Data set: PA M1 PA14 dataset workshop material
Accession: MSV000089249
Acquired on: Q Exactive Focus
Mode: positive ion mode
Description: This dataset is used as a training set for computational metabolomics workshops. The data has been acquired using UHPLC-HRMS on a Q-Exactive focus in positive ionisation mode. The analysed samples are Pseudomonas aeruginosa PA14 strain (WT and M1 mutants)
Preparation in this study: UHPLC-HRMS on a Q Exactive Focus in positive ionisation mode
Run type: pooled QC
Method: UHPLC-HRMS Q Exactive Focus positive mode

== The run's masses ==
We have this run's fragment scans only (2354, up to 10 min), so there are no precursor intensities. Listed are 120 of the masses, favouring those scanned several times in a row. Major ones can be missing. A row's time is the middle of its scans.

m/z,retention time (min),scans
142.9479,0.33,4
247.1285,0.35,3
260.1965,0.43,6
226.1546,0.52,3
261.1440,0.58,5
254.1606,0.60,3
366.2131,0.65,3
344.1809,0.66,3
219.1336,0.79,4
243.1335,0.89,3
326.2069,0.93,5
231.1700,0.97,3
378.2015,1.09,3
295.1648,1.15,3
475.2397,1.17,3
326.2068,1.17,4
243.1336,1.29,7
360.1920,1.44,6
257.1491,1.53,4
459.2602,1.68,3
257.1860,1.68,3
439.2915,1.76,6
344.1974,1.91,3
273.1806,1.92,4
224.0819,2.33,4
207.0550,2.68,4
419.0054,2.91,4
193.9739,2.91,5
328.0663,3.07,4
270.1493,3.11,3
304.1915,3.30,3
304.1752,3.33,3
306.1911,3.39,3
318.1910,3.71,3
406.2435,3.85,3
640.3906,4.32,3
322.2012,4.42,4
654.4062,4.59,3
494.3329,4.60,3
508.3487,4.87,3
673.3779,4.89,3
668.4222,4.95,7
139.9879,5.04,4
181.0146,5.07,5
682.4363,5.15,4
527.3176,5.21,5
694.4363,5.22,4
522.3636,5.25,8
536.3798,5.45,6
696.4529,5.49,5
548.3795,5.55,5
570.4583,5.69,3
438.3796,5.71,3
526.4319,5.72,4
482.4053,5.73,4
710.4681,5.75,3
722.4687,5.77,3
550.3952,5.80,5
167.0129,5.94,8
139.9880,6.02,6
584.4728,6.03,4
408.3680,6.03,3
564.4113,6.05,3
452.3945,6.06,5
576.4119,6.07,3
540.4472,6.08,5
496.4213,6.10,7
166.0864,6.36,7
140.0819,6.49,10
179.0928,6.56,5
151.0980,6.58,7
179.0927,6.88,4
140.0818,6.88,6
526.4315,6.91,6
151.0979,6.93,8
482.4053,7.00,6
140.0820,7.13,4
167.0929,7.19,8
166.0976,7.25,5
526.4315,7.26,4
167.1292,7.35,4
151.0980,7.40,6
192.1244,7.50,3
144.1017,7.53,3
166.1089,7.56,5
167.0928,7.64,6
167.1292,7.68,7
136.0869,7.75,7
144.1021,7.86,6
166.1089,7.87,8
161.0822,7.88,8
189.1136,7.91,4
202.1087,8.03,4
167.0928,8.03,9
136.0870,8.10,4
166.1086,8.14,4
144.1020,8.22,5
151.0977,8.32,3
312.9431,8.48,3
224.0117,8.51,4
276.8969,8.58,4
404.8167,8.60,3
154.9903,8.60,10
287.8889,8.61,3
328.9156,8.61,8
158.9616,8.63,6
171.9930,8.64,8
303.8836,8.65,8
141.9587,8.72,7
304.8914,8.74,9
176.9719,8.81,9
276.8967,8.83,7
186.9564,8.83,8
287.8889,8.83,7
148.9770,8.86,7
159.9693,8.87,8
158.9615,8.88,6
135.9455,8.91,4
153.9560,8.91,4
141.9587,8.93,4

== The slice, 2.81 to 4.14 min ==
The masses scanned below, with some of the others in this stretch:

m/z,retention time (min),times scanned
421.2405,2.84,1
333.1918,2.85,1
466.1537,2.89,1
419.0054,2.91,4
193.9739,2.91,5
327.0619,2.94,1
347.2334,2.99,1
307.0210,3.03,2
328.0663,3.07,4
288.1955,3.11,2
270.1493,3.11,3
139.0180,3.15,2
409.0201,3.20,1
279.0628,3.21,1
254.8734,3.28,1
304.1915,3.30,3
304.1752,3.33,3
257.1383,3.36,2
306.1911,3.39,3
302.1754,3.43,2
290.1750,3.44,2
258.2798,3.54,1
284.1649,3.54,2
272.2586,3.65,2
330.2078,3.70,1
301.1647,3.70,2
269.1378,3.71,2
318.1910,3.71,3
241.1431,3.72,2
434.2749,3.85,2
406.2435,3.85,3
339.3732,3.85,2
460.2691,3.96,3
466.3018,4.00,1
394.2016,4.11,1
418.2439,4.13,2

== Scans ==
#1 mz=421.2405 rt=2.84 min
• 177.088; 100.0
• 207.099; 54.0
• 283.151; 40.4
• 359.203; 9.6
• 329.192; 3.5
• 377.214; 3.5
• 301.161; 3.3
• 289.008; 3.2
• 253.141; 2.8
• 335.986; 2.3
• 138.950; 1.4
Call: Likely COCOCN(COC)c1nc(N(COC)COC)nc(N(COC)COC)n1 (C16H32N6O7, [M+H]+). (p = 0.76). Class: Organonitrogen compounds.
Peak formulas, by exact mass: m/z 177.088 C7H9N6+; m/z 207.099 C8H11N6O+; m/z 283.151 C10H23N2O7+; m/z 359.203 C14H27N6O5+ (*CN(COC)c1nc(N(COC)COC)nc(N(COC)COC)n1)
Candidates for C16H32N6O7 [M+H]+, with the chance of each: COCOCN(COC)c1nc(N(COC)COC)nc(N(COC)COC)n1 (0.76); other (0.24)

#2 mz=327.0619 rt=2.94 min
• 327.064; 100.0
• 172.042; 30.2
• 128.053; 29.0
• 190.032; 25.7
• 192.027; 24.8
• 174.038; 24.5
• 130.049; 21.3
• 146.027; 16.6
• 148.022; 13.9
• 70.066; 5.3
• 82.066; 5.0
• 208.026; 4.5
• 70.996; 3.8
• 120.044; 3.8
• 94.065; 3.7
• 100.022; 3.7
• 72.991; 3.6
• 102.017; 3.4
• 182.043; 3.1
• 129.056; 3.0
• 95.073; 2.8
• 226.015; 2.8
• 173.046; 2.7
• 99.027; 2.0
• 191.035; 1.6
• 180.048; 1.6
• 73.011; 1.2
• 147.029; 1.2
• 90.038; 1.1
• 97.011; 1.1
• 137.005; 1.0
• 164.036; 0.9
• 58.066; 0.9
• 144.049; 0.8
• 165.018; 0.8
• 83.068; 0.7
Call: Low-mass fragments fit 94.065 C6H8N+, 82.066 C5H8N+, 72.991 C2HO3+. No formula scored well. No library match.

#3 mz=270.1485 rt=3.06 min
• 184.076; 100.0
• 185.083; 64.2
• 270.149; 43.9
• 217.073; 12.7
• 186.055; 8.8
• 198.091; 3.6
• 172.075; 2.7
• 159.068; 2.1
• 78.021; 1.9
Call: Ion C17H20NO2+; neutral C17H19NO2, RDBE 9; structure open.
Peak formulas, by exact mass: m/z 184.076 C12H10NO+; m/z 185.083 C12H11NO+•; m/z 186.055 C11H8NO2+; m/z 270.149 C17H20NO2+ (precursor)

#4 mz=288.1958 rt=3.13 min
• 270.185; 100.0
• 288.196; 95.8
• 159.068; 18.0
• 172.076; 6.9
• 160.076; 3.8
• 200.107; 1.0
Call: Composition C18H26NO2+; not identified further. (p = 1.00). Class: Quinolines and derivatives.
Peak formulas, by exact mass: m/z 159.068 C10H9NO+•; m/z 172.076 C11H10NO+; m/z 270.185 C18H24NO+; m/z 288.196 C18H26NO2+ (precursor)

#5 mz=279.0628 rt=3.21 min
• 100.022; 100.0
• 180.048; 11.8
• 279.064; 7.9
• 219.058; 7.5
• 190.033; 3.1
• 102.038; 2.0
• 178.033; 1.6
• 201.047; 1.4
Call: Ion formula probably C13H15N2OS2+. (p = 0.61).
Peak formulas, by exact mass: m/z 100.022 C4H6NS+; m/z 180.048 C9H10NOS+; m/z 219.058 C11H11N2OS+; m/z 279.064 C13H15N2OS2+ (precursor)

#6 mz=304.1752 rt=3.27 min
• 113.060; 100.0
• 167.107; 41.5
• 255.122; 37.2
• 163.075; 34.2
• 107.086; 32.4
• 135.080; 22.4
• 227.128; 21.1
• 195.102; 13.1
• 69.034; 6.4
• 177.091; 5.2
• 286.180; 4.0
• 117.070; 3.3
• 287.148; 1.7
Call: Composition C14H26NO6+; not identified further. (p = 1.00).
Peak formulas, by exact mass: m/z 69.034 C4H5O+; m/z 107.086 C8H11+; m/z 113.060 C6H9O2+; m/z 135.080 C9H11O+; m/z 163.075 C10H11O2+; m/z 167.107 C10H15O2+; m/z 177.091 C11H13O2+; m/z 195.102 C11H15O3+; m/z 227.128 C12H19O4+; m/z 255.122 C13H19O5+

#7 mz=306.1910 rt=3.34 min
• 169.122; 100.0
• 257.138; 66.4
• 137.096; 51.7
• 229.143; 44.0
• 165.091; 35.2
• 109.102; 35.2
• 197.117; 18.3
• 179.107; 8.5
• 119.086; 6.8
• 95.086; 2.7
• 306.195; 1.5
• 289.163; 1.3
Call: Composition C14H28NO6+; not identified further. (p = 1.00). Class: Fatty Acyls.
Peak formulas, by exact mass: m/z 109.102 C8H13+; m/z 119.086 C9H11+; m/z 137.096 C9H13O+; m/z 165.091 C10H13O2+; m/z 169.122 C10H17O2+; m/z 179.107 C11H15O2+; m/z 197.117 C11H17O3+; m/z 229.143 C12H21O4+; m/z 257.138 C13H21O5+; m/z 306.195 C14H28NO6+ (precursor)

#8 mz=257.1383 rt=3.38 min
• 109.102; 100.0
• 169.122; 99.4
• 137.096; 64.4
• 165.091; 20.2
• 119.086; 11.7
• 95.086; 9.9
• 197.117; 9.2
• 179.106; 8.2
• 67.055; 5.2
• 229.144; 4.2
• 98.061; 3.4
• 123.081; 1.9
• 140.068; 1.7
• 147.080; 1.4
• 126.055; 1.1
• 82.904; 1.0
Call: Composition C13H21O5+; not identified further. (p = 1.00).
Peak formulas, by exact mass: m/z 67.055 C5H7+; m/z 95.086 C7H11+; m/z 109.102 C8H13+; m/z 119.086 C9H11+; m/z 137.096 C9H13O+; m/z 165.091 C10H13O2+; m/z 169.122 C10H17O2+; m/z 179.106 C11H15O2+; m/z 197.117 C11H17O3+; m/z 229.144 C12H21O4+

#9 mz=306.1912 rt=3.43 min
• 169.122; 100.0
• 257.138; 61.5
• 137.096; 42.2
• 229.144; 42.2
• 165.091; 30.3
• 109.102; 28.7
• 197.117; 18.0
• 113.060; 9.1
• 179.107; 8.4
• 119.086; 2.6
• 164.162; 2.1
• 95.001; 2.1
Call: Composition C14H28NO6+; not identified further. (p = 1.00). Class: Fatty Acyls.
Peak formulas, by exact mass: m/z 109.102 C8H13+; m/z 113.060 C6H9O2+; m/z 137.096 C9H13O+; m/z 165.091 C10H13O2+; m/z 169.122 C10H17O2+; m/z 179.107 C11H15O2+; m/z 197.117 C11H17O3+; m/z 229.144 C12H21O4+; m/z 257.138 C13H21O5+

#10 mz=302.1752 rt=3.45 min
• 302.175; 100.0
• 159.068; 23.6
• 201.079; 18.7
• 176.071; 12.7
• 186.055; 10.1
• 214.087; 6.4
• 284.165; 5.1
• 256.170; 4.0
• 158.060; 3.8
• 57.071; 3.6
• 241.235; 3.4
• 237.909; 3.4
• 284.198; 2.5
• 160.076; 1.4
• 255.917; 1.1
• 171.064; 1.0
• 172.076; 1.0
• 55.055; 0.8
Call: Likely formula C18H23NO3 ([M+H]+, ion C18H24NO3+). (p = 0.98). Class: Quinolines and derivatives.
Peak formulas, by exact mass: m/z 57.071 C4H9+; m/z 158.060 C10H8NO+; m/z 159.068 C10H9NO+•; m/z 160.076 C10H10NO+; m/z 172.076 C11H10NO+; m/z 176.071 C10H10NO2+; m/z 186.055 C11H8NO2+; m/z 201.079 C12H11NO2+•; m/z 214.087 C13H12NO2+; m/z 256.170 C17H22NO+; m/z 284.165 C18H22NO2+; m/z 302.175 C18H24NO3+ (precursor)

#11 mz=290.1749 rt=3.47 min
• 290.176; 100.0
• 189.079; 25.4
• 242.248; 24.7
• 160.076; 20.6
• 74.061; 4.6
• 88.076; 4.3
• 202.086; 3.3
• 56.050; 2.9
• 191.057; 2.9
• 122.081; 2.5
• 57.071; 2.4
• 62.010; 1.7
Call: Composition C17H24NO3+; not identified further. (p = 0.95). Class: Quinolines and derivatives.
Peak formulas, by exact mass: m/z 56.050 C3H6N+; m/z 57.071 C4H9+; m/z 74.061 C3H8NO+; m/z 88.076 C4H10NO+; m/z 122.081 C4H12NO3+; m/z 160.076 C10H10NO+; m/z 189.079 C11H11NO2+•; m/z 191.057 C10H9NO3+•; m/z 202.086 C12H12NO2+; m/z 290.176 C17H24NO3+ (precursor)

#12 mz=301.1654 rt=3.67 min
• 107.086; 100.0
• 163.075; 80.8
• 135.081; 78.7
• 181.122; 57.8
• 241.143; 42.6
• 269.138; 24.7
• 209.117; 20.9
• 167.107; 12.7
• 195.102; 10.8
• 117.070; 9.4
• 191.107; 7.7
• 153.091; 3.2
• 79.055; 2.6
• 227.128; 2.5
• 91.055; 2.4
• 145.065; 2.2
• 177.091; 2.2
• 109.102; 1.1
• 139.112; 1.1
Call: Likely formula C15H24O6 ([M+H]+, ion C15H25O6+). (p = 0.97).
Peak formulas, by exact mass: m/z 107.086 C8H11+; m/z 117.070 C9H9+; m/z 135.081 C9H11O+; m/z 163.075 C10H11O2+; m/z 167.107 C10H15O2+; m/z 181.122 C11H17O2+; m/z 191.107 C12H15O2+; m/z 195.102 C11H15O3+; m/z 209.117 C12H17O3+; m/z 241.143 C13H21O4+; m/z 269.138 C14H21O5+

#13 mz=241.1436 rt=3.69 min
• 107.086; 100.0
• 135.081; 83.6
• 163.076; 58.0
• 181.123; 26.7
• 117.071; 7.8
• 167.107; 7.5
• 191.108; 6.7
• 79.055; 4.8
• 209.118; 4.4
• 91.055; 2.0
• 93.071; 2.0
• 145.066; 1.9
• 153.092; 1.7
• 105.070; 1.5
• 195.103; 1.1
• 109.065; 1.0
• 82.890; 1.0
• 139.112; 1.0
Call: Likely formula C13H20O4 ([M+H]+, ion C13H21O4+). (p = 0.93).
Peak formulas, by exact mass: m/z 79.055 C6H7+; m/z 107.086 C8H11+; m/z 117.071 C9H9+; m/z 135.081 C9H11O+; m/z 163.076 C10H11O2+; m/z 167.107 C10H15O2+; m/z 181.123 C11H17O2+

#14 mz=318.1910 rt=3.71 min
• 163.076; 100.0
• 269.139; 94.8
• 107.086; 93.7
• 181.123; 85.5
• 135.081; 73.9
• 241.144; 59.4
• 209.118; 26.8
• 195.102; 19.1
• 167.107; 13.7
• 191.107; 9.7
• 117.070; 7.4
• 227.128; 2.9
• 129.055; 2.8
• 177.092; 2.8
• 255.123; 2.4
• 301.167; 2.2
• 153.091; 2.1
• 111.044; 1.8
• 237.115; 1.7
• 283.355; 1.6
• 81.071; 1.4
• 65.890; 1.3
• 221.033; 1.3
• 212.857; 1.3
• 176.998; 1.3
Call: Elutes with scan 12, and the two masses fit one molecule, C15H24O6, as [M+H]+ there and [M+NH4]+ here. The ion is then C15H28NO6+.
Peak formulas, by exact mass: m/z 107.086 C8H11+; m/z 117.070 C9H9+; m/z 135.081 C9H11O+; m/z 163.076 C10H11O2+; m/z 167.107 C10H15O2+; m/z 181.123 C11H17O2+; m/z 191.107 C12H15O2+; m/z 209.118 C12H17O3+; m/z 241.144 C13H21O4+; m/z 269.139 C14H21O5+

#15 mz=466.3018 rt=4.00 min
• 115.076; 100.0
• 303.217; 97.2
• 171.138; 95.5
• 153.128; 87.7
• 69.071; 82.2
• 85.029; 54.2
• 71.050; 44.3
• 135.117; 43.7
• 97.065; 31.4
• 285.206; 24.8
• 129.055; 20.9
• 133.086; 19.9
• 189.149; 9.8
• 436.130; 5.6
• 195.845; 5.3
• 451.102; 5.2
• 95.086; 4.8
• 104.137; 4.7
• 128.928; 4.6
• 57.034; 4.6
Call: Low-mass fragments fit 171.138 C10H19O2+, 153.128 C10H17O+, 135.117 C10H15+, 133.086 C6H13O3+, 129.055 C6H9O3+, 115.076 C6H11O2+, 97.065 C6H9O+, 85.029 C4H5O2+. Candidate ion formulas, none certain: C22H44NO9+ 0.37. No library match.

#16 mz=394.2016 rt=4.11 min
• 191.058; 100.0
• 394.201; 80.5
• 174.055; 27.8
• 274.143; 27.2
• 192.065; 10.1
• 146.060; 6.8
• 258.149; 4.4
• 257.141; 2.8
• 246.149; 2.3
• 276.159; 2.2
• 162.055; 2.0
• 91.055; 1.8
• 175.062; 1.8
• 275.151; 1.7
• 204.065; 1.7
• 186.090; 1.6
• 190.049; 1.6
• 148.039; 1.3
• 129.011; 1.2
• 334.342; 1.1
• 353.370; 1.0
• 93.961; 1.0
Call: Candidate ion formulas, none certain: C24H28NO4+ 0.84. Assuming C24H28NO4+: peaks explained: 274.143 C16H20NO3+, 258.149 C16H20NO2+, 192.065 C10H10NO3+, 174.055 C10H8NO2+, 146.060 C9H8NO+. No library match.

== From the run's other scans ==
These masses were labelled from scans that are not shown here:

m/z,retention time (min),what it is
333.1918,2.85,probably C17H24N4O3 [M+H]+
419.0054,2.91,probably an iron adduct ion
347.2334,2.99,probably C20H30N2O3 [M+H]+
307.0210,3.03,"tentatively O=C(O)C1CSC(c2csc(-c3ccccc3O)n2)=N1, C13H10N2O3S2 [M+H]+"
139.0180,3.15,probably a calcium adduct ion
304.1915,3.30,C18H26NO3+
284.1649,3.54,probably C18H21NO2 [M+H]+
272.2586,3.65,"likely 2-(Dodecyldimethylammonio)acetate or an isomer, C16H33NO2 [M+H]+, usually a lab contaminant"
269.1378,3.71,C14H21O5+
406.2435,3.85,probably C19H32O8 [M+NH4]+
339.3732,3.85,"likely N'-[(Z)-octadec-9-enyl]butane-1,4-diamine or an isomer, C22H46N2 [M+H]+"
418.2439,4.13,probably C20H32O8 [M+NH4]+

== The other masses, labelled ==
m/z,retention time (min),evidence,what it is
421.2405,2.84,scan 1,"likely COCOCN(COC)c1nc(N(COC)COC)nc(N(COC)COC)n1, C16H32N6O7 [M+H]+, usually a lab contaminant"
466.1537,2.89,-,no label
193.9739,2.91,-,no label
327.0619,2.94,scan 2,no label
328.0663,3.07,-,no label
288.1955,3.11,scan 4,C18H26NO2+
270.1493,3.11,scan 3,C17H20NO2+
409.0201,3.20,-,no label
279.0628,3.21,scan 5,tentatively C13H15N2OS2+
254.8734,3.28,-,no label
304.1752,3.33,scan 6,C14H26NO6+
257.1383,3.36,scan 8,C13H21O5+
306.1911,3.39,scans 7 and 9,C14H28NO6+
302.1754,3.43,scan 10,probably C18H23NO3 [M+H]+
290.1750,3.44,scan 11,C17H24NO3+
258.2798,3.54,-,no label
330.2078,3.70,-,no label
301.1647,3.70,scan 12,probably C15H24O6 [M+H]+
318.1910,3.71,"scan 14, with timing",probably [M+NH4]+ of the molecule that gives 301.1647 (C15H24O6)
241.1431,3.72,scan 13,probably C13H20O4 [M+H]+
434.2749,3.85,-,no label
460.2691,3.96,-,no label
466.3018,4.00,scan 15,no label
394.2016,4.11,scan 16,no label

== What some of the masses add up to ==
- At 3.70 min, 2 masses probably come from one molecule, C15H24O6: 301.1647 [M+H]+ and 318.1910 [M+NH4]+.